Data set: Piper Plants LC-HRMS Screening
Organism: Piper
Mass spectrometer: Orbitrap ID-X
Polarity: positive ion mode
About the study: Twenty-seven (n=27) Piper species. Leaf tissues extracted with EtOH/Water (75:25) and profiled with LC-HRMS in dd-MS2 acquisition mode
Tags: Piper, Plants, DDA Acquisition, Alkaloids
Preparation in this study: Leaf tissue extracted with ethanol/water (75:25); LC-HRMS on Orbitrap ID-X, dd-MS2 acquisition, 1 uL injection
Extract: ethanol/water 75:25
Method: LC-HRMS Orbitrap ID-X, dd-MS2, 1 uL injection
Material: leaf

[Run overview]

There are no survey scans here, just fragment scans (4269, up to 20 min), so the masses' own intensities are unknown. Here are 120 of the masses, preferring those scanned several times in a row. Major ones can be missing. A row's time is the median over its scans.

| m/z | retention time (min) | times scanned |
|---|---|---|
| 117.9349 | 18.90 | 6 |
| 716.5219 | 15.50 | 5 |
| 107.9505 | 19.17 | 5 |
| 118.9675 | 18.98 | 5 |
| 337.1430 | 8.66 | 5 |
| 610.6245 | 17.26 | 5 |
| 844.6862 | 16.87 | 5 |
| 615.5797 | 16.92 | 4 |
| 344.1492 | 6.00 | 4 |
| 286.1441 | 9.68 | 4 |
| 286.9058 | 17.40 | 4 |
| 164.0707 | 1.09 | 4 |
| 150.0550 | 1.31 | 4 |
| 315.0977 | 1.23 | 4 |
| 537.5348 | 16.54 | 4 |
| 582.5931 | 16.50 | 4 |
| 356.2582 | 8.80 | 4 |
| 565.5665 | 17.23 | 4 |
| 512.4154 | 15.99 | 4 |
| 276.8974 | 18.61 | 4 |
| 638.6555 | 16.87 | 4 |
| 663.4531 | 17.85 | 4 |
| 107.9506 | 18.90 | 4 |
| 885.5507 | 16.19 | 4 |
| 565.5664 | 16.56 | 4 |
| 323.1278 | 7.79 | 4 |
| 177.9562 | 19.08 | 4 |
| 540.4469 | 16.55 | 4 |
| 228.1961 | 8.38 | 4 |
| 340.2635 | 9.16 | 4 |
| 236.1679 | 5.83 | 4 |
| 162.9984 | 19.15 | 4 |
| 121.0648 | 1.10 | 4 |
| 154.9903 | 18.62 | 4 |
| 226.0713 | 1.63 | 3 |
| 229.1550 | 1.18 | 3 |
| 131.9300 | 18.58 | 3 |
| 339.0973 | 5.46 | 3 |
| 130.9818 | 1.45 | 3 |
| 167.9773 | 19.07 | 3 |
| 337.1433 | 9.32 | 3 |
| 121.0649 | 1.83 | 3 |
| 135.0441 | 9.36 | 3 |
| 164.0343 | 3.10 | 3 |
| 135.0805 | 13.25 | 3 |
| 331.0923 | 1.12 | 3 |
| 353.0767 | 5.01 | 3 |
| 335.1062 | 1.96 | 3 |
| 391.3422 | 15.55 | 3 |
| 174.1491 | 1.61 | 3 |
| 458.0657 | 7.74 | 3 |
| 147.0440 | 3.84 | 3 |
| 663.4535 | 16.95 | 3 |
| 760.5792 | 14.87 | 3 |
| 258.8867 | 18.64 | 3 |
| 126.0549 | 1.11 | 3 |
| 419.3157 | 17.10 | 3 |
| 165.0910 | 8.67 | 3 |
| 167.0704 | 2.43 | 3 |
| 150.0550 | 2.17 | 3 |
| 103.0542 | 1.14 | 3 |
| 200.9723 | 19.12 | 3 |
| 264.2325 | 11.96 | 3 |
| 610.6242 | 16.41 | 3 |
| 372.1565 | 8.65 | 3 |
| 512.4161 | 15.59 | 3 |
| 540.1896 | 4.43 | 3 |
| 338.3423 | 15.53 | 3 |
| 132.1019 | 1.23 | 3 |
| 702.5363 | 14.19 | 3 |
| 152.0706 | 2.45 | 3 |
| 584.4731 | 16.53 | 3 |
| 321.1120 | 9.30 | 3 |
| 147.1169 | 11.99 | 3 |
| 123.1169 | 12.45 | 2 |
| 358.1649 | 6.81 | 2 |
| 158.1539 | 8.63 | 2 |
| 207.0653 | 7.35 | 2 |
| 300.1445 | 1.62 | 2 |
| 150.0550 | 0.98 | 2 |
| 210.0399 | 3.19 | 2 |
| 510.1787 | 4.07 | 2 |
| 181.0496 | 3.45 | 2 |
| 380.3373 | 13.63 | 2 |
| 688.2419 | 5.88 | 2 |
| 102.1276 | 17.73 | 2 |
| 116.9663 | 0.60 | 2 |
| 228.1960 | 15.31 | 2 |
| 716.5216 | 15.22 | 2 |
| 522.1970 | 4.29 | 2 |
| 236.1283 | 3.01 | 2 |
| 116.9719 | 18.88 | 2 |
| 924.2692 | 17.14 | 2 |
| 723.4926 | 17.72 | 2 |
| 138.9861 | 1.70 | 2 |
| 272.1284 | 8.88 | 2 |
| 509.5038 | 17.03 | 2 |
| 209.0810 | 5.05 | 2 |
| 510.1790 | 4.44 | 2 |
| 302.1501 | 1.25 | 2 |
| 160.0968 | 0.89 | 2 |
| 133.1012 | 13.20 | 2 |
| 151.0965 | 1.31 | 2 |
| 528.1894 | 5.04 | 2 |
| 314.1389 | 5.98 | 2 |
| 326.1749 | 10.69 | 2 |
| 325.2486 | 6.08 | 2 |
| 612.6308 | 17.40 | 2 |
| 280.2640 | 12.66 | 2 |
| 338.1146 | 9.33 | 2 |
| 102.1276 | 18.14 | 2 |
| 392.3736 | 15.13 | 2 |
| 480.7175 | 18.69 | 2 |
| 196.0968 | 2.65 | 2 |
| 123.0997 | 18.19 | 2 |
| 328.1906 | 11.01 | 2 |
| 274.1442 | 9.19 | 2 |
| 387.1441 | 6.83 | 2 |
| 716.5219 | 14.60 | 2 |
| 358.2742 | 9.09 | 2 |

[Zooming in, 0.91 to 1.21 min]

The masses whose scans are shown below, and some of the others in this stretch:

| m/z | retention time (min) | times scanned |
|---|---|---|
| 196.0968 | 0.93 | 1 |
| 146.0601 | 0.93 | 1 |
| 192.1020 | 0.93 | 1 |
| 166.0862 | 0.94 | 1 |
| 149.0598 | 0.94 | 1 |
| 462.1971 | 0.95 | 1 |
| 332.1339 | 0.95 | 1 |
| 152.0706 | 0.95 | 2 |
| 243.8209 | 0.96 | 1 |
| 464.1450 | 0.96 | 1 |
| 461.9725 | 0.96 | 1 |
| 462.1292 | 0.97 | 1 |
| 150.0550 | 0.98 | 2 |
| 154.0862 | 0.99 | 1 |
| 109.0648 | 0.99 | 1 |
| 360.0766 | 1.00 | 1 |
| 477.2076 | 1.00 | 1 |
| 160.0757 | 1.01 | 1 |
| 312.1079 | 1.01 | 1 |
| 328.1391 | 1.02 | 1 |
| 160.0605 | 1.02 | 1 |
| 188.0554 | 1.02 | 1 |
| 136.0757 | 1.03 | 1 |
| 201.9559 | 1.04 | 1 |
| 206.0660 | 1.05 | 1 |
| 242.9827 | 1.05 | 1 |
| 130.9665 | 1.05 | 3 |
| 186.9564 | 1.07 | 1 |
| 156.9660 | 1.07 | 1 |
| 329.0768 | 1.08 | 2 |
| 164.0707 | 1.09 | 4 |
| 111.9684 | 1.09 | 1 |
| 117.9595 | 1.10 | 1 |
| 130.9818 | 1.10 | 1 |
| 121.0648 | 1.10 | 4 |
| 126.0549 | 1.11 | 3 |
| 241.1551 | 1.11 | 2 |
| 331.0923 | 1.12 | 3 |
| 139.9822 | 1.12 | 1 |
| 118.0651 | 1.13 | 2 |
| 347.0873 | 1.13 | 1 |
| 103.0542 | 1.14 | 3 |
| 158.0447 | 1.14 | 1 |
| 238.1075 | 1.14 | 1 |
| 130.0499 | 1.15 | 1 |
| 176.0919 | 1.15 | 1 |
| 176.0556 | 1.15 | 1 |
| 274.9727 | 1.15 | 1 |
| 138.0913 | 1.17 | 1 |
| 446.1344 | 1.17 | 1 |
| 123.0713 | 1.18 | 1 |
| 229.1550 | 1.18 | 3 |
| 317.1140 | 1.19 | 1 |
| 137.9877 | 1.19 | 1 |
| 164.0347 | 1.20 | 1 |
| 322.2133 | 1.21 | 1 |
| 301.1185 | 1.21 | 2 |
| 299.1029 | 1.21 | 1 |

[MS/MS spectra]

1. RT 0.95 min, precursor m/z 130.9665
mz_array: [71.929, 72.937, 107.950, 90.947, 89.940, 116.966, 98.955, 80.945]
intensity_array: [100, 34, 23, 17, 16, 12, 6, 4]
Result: Reads as inorganic or metal-containing ion. Confidence 0.80.

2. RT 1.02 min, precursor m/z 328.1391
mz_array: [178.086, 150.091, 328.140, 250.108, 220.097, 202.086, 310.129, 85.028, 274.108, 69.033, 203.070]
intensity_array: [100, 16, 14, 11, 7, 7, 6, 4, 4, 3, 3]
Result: The ion is C15H22NO7+. Confidence 1.00.
Peak formulas, by exact mass: m/z 328.140 precursor | m/z 310.129 C15H20NO6+ (H2O lost) | m/z 250.108 C13H16NO4+ (C2H6O3 lost) | m/z 220.097 C12H14NO3+ | m/z 202.086 C12H12NO2+ | m/z 178.086 C10H12NO2+ | m/z 150.091 C9H12NO+ | m/z 85.028 C4H5O2+

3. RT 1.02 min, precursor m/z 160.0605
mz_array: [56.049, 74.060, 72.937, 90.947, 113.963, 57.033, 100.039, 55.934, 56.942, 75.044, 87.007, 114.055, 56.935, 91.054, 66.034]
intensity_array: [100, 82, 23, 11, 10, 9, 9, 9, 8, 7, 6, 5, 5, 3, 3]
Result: C6H10NO4+; most likely C6H9NO4 as [M+H]+. No structure assigned. Confidence 0.95.
Peak formulas, by exact mass: m/z 114.055 C5H8NO2+ (CH2O2 lost) | m/z 100.039 C4H6NO2+ (C2H4O2 lost) | m/z 87.007 C3H3O3+ (C3H7NO lost) | m/z 75.044 C3H7O2+ (C3H3NO2 lost) | m/z 74.060 C3H8NO+ (C3H2O3 lost) | m/z 57.033 C3H5O+ | m/z 56.049 C3H6N+

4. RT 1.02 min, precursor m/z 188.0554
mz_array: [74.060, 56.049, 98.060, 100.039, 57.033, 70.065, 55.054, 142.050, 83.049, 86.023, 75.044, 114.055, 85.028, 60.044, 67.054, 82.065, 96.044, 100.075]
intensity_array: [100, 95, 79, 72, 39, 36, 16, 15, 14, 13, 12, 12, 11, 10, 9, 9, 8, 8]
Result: The ion is C7H10NO5+. Confidence 0.99.
Chance of each structure: CC(O)C(NC(=O)CC(=O)O)C(=O)O as [M+H-H2O]+ (in silico): 13% | Macpca, O=C(O)CC(=O)NC1(C(=O)O)CC1 as [M+H]+: 3% | none of these: 84%
Peak formulas, by exact mass: m/z 142.050 C6H8NO3+ (CH2O2 lost) | m/z 114.055 C5H8NO2+ (C2H2O3 lost) | m/z 100.075 C5H10NO+ (C2O4 lost) | m/z 100.039 C4H6NO2+ (C3H4O3 lost) | m/z 98.060 C5H8NO+ (C2H2O4 lost) | m/z 96.044 C5H6NO+ (C2H4O4 lost) | m/z 86.023 C3H4NO2+ | m/z 85.028 C4H5O2+ | m/z 83.049 C5H7O+ | m/z 82.065 C5H8N+ | m/z 75.044 C3H7O2+ | m/z 74.060 C3H8NO+ | m/z 70.065 C4H8N+ | m/z 67.054 C5H7+ | m/z 60.044 C2H6NO+ | m/z 57.033 C3H5O+ | m/z 56.049 C3H6N+ | m/z 55.054 C4H7+

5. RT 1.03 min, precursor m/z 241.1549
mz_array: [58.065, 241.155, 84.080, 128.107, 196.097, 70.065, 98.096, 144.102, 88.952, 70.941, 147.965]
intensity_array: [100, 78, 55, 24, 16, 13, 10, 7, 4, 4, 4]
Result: The ion is C12H21N2O3+. Confidence 1.00. Class: Carboxylic acids and derivatives.
Peak formulas, by exact mass: m/z 241.155 precursor | m/z 196.097 C10H14NO3+ (C2H7N lost) | m/z 144.102 C7H14NO2+ (C5H7NO lost) | m/z 128.107 C7H14NO+ | m/z 98.096 C6H12N+ | m/z 84.080 C5H10N+ | m/z 70.065 C4H8N+ | m/z 58.065 C3H8N+

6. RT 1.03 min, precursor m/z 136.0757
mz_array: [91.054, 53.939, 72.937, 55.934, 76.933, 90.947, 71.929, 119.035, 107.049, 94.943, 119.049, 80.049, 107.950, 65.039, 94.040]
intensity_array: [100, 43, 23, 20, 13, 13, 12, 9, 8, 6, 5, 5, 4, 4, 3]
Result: The ion is C8H10NO+. Much of the strong signal is not assigned to this ion.

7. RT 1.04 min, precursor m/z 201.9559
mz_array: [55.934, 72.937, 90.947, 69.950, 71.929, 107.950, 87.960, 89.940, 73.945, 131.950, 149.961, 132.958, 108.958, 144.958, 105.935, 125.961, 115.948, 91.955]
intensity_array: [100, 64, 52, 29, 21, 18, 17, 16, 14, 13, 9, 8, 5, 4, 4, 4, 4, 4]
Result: Reads as inorganic or metal-containing ion. Confidence 0.80.

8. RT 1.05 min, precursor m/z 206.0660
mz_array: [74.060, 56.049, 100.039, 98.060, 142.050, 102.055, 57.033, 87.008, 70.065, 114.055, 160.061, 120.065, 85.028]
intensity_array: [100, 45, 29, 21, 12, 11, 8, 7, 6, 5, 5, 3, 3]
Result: C7H12NO6+; most likely C7H11NO6 as [M+H]+. No structure assigned. Confidence 1.00.
Chance of each structure for C7H11NO6 [M+H]+: CC(O)C(NC(=O)CC(=O)O)C(=O)O (in silico): 19% | none of these: 81%
Peak formulas, by exact mass: m/z 160.061 C6H10NO4+ (CH2O2 lost) | m/z 142.050 C6H8NO3+ (CH2O2 + H2O lost) | m/z 114.055 C5H8NO2+ (C2H4O4 lost) | m/z 102.055 C4H8NO2+ | m/z 100.039 C4H6NO2+ | m/z 98.060 C5H8NO+ | m/z 87.008 C3H3O3+ | m/z 74.060 C3H8NO+ | m/z 70.065 C4H8N+ | m/z 57.033 C3H5O+ | m/z 56.049 C3H6N+

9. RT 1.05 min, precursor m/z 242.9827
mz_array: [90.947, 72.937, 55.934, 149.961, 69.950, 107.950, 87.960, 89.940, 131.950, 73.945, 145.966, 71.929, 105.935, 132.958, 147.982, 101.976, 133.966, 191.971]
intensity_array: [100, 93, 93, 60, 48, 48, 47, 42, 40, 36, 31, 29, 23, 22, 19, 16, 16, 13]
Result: Reads as inorganic or metal-containing ion. Confidence 0.80.

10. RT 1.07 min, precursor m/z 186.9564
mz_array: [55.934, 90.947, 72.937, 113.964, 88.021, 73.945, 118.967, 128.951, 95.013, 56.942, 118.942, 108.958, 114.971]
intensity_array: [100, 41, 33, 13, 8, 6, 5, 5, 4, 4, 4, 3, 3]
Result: Reads as inorganic or metal-containing ion. Confidence 0.80.

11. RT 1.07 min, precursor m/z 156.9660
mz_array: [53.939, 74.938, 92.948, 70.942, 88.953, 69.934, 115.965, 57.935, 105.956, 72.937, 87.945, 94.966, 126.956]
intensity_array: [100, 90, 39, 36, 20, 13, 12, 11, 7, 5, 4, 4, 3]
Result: Reads as inorganic or metal-containing ion. Confidence 0.80.

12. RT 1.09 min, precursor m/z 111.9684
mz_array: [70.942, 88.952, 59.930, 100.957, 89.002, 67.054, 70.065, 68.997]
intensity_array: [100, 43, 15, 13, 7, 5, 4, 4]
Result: Reads as inorganic or metal-containing ion. Confidence 0.80.

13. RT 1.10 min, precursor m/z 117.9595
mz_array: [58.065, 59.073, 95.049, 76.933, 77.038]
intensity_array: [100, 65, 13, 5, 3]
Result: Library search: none. No confident formula.

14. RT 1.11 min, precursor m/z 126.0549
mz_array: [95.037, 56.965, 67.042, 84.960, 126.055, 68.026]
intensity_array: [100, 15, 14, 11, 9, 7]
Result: The ion is C6H8NO2+. Confidence 0.99.
Peak formulas, by exact mass: m/z 126.055 precursor | m/z 95.037 C5H5NO+•

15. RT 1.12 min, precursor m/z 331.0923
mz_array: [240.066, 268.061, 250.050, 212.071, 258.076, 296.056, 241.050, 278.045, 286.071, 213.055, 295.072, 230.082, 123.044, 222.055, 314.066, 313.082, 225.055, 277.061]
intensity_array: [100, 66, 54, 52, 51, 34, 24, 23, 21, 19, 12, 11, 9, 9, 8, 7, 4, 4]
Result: C16H15N2O6+; most likely C16H14N2O6 as [M+H]+. No structure assigned. Confidence 0.97.
Peak formulas, by exact mass: m/z 314.066 C16H12NO6+ (NH3 lost) | m/z 313.082 C16H13N2O5+ (H2O lost) | m/z 296.056 C16H10NO5+ (H2O + NH3 lost) | m/z 295.072 C16H11N2O4+ (2 H2O lost) | m/z 286.071 C15H12NO5+ (CH3NO lost) | m/z 268.061 C15H10NO4+ (CH5NO2 lost) | m/z 258.076 C14H12NO4+ (C2H3NO2 lost) | m/z 250.050 C15H8NO3+ | m/z 241.050 C14H9O4+ (C2H6N2O2 lost) | m/z 240.066 C14H10NO3+ (C2H5NO3 lost) | m/z 230.082 C13H12NO3+ | m/z 225.055 C14H9O3+ | m/z 222.055 C14H8NO2+ | m/z 213.055 C13H9O3+ | m/z 212.071 C13H10NO2+ | m/z 123.044 C7H7O2+

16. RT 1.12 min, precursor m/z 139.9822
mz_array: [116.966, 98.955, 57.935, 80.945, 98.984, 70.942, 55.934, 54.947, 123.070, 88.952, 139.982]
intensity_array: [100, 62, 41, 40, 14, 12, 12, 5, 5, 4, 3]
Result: Reads as inorganic or metal-containing ion. Confidence 0.80.

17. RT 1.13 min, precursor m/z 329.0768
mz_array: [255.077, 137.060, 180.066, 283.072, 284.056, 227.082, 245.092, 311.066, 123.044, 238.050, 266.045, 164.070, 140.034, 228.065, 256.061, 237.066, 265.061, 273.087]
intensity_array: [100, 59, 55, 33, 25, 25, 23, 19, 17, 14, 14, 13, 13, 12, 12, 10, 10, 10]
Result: C16H13N2O6+; most likely C16H12N2O6 as [M+H]+. No structure assigned. Confidence 0.82.
Peak formulas, by exact mass: m/z 311.066 C16H11N2O5+ (H2O lost) | m/z 284.056 C15H10NO5+ (CH3NO lost) | m/z 283.072 C15H11N2O4+ (CH2O2 lost) | m/z 273.087 C14H13N2O4+ (C2O2 lost) | m/z 266.045 C15H8NO4+ (CH5NO2 lost) | m/z 265.061 C15H9N2O3+ (CH2O2 + H2O lost) | m/z 256.061 C14H10NO4+ (C2H3NO2 lost) | m/z 255.077 C14H11N2O3+ (C2H2O3 lost) | m/z 245.092 C13H13N2O3+ (C3O3 lost) | m/z 238.050 C14H8NO3+ (C2H5NO3 lost) | m/z 237.066 C14H9N2O2+ (C2H4O4 lost) | m/z 228.065 C13H10NO3+ | m/z 227.082 C13H11N2O2+ | m/z 140.034 C6H6NO3+ | m/z 137.060 C8H9O2+ | m/z 123.044 C7H7O2+

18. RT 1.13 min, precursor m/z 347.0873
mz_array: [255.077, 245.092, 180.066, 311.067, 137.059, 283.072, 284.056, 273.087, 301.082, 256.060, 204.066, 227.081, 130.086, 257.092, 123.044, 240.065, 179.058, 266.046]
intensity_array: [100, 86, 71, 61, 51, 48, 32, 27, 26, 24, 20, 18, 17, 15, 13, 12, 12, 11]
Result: C16H15N2O7+; most likely C16H14N2O7 as [M+H]+. No structure assigned. Confidence 0.95.
Peak formulas, by exact mass: m/z 311.067 C16H11N2O5+ (2 H2O lost) | m/z 301.082 C15H13N2O5+ (CH2O2 lost) | m/z 283.072 C15H11N2O4+ (CH2O2 + H2O lost) | m/z 273.087 C14H13N2O4+ (C2H2O3 lost) | m/z 257.092 C14H13N2O3+ (C2H2O4 lost) | m/z 256.060 C14H10NO4+ (C2H5NO3 lost) | m/z 255.077 C14H11N2O3+ (C2H4O4 lost) | m/z 245.092 C13H13N2O3+ | m/z 240.065 C14H10NO3+ | m/z 227.081 C13H11N2O2+ | m/z 204.066 C11H10NO3+ | m/z 180.066 C9H10NO3+ | m/z 179.058 C9H9NO3+• | m/z 137.059 C8H9O2+ | m/z 123.044 C7H7O2+

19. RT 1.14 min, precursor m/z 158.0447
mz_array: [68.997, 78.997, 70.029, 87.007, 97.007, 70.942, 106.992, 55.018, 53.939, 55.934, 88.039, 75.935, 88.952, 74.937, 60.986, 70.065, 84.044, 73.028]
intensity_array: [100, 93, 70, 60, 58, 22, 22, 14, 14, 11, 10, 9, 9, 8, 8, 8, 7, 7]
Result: The ion is C6H8NO4+. Another ion of the same compound would help confirm this. Confidence 0.97.
Peak formulas, by exact mass: m/z 88.039 C3H6NO2+ (C3H2O2 lost) | m/z 87.007 C3H3O3+ (C3H5NO lost) | m/z 84.044 C4H6NO+ (C2H2O3 lost) | m/z 73.028 C3H5O2+ (C3H3NO2 lost) | m/z 70.065 C4H8N+ (C2O4 lost) | m/z 70.029 C3H4NO+ (C3H4O3 lost) | m/z 68.997 C3HO2+ (C3H7NO2 lost) | m/z 55.018 C3H3O+

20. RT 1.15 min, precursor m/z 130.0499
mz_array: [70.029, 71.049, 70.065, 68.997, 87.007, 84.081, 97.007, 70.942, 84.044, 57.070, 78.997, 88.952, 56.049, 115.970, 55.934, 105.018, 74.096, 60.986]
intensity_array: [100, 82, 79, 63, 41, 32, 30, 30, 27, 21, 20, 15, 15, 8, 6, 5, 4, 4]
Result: The ion is C5H8NO3+. Confidence 0.96.
Peak formulas, by exact mass: m/z 87.007 C3H3O3+ (C2H5N lost) | m/z 84.044 C4H6NO+ (CH2O2 lost) | m/z 71.049 C4H7O+ (CHNO2 lost) | m/z 70.029 C3H4NO+ (C2H4O2 lost) | m/z 68.997 C3HO2+ (C2H7NO lost) | m/z 56.049 C3H6N+ (C2H2O3 lost)

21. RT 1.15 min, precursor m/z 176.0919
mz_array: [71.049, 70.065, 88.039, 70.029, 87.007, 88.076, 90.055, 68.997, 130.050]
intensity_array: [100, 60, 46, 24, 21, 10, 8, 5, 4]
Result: C7H14NO4+; most likely C7H13NO4 as [M+H]+. No structure assigned. Confidence 0.94.
Chance of each structure for C7H13NO4 [M+H]+: 5-acetamido-2-hydroxypentanoic acid, CC(=O)NCCCC(O)C(=O)O: 14% | 2-acetamido-5-hydroxypentanoic acid, CC(=O)NC(CCCO)C(=O)O (in silico): 8% | none of these: 78%
Peak formulas, by exact mass: m/z 90.055 C3H8NO2+ (C4H6O2 lost) | m/z 88.076 C4H10NO+ (C3H4O3 lost) | m/z 88.039 C3H6NO2+ (C4H8O2 lost) | m/z 87.007 C3H3O3+ (C4H11NO lost) | m/z 71.049 C4H7O+ | m/z 70.065 C4H8N+ | m/z 70.029 C3H4NO+ | m/z 68.997 C3HO2+

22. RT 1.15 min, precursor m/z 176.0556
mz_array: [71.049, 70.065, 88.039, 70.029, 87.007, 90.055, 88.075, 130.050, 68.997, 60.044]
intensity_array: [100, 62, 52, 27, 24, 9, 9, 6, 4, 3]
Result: Tentatively Alanine, N-(carboxyacetyl)-, CC(NC(=O)CC(=O)O)C(=O)O (C6H9NO5, [M+H]+). Confidence 0.58. Class: Carboxylic acids and derivatives.
Chance of each structure for C6H9NO5 [M+H]+: Alanine, N-(carboxyacetyl)-, CC(NC(=O)CC(=O)O)C(=O)O: 58% | none of these: 42%
Peak formulas, by exact mass: m/z 130.050 C5H8NO3+ (CH2O2 lost) | m/z 90.055 C3H8NO2+ (C3H2O3 lost) | m/z 88.075 C4H10NO+ (C2O4 lost) | m/z 88.039 C3H6NO2+ (C3H4O3 lost) | m/z 87.007 C3H3O3+ (C3H7NO2 lost) | m/z 71.049 C4H7O+ | m/z 70.065 C4H8N+ | m/z 70.029 C3H4NO+ | m/z 68.997 C3HO2+

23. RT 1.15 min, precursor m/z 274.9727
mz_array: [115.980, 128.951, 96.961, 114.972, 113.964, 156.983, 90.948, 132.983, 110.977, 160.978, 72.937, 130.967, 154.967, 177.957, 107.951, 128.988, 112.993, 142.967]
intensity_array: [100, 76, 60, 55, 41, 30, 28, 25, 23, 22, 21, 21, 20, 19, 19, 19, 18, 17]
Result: Reads as inorganic or metal-containing ion. Confidence 0.65.

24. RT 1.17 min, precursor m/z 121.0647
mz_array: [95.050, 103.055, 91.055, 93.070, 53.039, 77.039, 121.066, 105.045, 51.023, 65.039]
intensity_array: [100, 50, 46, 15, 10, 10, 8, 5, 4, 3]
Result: The ion is C8H9O+. Confidence 1.00.
Peak formulas, by exact mass: m/z 121.066 precursor | m/z 103.055 C8H7+ (H2O lost) | m/z 95.050 C6H7O+ (C2H2 lost) | m/z 93.070 C7H9+ (CO lost) | m/z 91.055 C7H7+ (CH2O lost) | m/z 77.039 C6H5+ (C2H4O lost) | m/z 53.039 C4H5+ (C4H4O lost) | m/z 51.023 C4H3+ (C4H6O lost)

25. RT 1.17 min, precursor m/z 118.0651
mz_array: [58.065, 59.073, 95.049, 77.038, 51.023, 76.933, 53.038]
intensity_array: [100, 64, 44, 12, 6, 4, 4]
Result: The ion is C8H8N+.

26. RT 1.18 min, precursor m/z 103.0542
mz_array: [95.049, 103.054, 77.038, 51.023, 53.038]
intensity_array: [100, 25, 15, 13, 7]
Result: The ion is C8H7+. Much of the strong signal is not assigned to this ion.

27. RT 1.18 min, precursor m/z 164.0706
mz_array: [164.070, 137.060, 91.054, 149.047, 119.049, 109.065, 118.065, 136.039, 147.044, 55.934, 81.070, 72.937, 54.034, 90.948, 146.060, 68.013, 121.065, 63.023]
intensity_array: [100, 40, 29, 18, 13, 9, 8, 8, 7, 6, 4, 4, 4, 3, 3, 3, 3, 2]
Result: The ion is C9H10NO2+. Confidence 0.99.
Peak formulas, by exact mass: m/z 164.070 precursor | m/z 149.047 C8H7NO2+• | m/z 147.044 C9H7O2+ (NH3 lost) | m/z 146.060 C9H8NO+ (H2O lost) | m/z 137.060 C8H9O2+ (HCN lost) | m/z 136.039 C7H6NO2+ (C2H4 lost) | m/z 121.065 C8H9O+ (HNCO lost) | m/z 119.049 C8H7O+ (CH3NO lost) | m/z 118.065 C8H8N+ (CH2O2 lost) | m/z 109.065 C7H9O+ (C2HNO lost) | m/z 91.054 C7H7+ (C2H3NO2 lost) | m/z 81.070 C6H9+ (C3HNO2 lost) | m/z 68.013 C3H2NO+ (C6H8O lost) | m/z 63.023 C5H3+ | m/z 54.034 C3H4N+

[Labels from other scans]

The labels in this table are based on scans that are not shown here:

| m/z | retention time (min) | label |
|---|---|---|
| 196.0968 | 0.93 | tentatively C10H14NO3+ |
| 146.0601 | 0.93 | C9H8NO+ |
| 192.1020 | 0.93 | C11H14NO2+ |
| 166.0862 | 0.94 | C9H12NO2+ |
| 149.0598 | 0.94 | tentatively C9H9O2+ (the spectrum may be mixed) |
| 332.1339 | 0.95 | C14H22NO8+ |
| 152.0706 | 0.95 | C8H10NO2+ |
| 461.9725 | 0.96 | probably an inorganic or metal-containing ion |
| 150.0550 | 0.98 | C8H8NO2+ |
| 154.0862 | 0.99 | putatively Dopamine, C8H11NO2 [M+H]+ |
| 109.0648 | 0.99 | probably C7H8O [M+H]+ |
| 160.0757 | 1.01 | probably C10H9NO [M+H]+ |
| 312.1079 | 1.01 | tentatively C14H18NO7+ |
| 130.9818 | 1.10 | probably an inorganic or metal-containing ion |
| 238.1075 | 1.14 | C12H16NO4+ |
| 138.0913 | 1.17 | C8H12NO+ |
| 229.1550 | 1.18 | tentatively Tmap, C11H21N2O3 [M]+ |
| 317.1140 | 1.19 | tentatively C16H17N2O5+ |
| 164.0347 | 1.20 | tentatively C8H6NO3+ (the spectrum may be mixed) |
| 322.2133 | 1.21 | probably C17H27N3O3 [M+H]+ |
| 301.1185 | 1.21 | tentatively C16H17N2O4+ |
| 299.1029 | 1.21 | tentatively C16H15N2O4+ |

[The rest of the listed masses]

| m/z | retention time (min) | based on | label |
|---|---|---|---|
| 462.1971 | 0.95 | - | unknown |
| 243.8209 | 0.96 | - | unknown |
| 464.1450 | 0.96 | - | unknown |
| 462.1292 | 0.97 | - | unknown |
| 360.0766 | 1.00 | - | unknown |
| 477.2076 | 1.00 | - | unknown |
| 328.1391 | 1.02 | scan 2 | C15H22NO7+ |
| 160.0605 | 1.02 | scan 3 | probably C6H9NO4 [M+H]+ |
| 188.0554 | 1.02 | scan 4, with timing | probably [M+H-H2O]+ of the molecule that gives 206.0660 (C7H11NO6) |
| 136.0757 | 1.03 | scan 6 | probably C8H10NO+ (the spectrum may be mixed) |
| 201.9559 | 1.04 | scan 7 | probably an inorganic or metal-containing ion |
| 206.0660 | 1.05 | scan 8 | probably C7H11NO6 [M+H]+ |
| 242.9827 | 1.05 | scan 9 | probably an inorganic or metal-containing ion |
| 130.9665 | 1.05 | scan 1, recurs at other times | probably an inorganic or metal-containing ion (perhaps background, or a peak's tail) |
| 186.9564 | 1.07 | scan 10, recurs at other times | probably an inorganic or metal-containing ion (perhaps background, or a peak's tail) |
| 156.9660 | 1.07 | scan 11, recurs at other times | probably an inorganic or metal-containing ion (perhaps background, or a peak's tail) |
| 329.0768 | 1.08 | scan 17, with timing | probably [M+H-H2O]+ of the molecule that gives 347.0873 (C16H14N2O7) |
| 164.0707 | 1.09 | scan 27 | C9H10NO2+ |
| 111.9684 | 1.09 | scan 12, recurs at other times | probably an inorganic or metal-containing ion (perhaps background, or a peak's tail) |
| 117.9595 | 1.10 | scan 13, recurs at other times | unknown (perhaps background, or a peak's tail) |
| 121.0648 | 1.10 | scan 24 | C8H9O+ |
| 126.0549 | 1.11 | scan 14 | C6H8NO2+ |
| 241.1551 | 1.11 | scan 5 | C12H21N2O3+ |
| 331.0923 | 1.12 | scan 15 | probably C16H14N2O6 [M+H]+ |
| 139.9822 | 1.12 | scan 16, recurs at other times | probably an inorganic or metal-containing ion (perhaps background, or a peak's tail) |
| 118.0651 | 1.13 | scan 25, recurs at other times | probably C8H8N+ (perhaps background, or a peak's tail) |
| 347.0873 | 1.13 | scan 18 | probably C16H14N2O7 [M+H]+ |
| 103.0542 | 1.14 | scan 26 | probably C8H7+ (the spectrum may be mixed) |
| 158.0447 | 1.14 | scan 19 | probably C6H8NO4+ |
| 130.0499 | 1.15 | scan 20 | C5H8NO3+ |
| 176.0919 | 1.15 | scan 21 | probably C7H13NO4 [M+H]+ |
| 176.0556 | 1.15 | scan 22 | tentatively Alanine, N-(carboxyacetyl)-, C6H9NO5 [M+H]+ |
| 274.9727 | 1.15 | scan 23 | probably an inorganic or metal-containing ion |
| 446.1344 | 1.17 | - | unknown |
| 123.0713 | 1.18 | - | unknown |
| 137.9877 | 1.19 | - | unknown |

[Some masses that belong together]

- At 1.05 min, 2 masses probably come from one molecule, C7H11NO6: 206.0660 [M+H]+ and 188.0554 [M+H-H2O]+.
- At 1.13 min, 2 masses probably come from one molecule, C16H14N2O7: 347.0873 [M+H]+ and 329.0768 [M+H-H2O]+.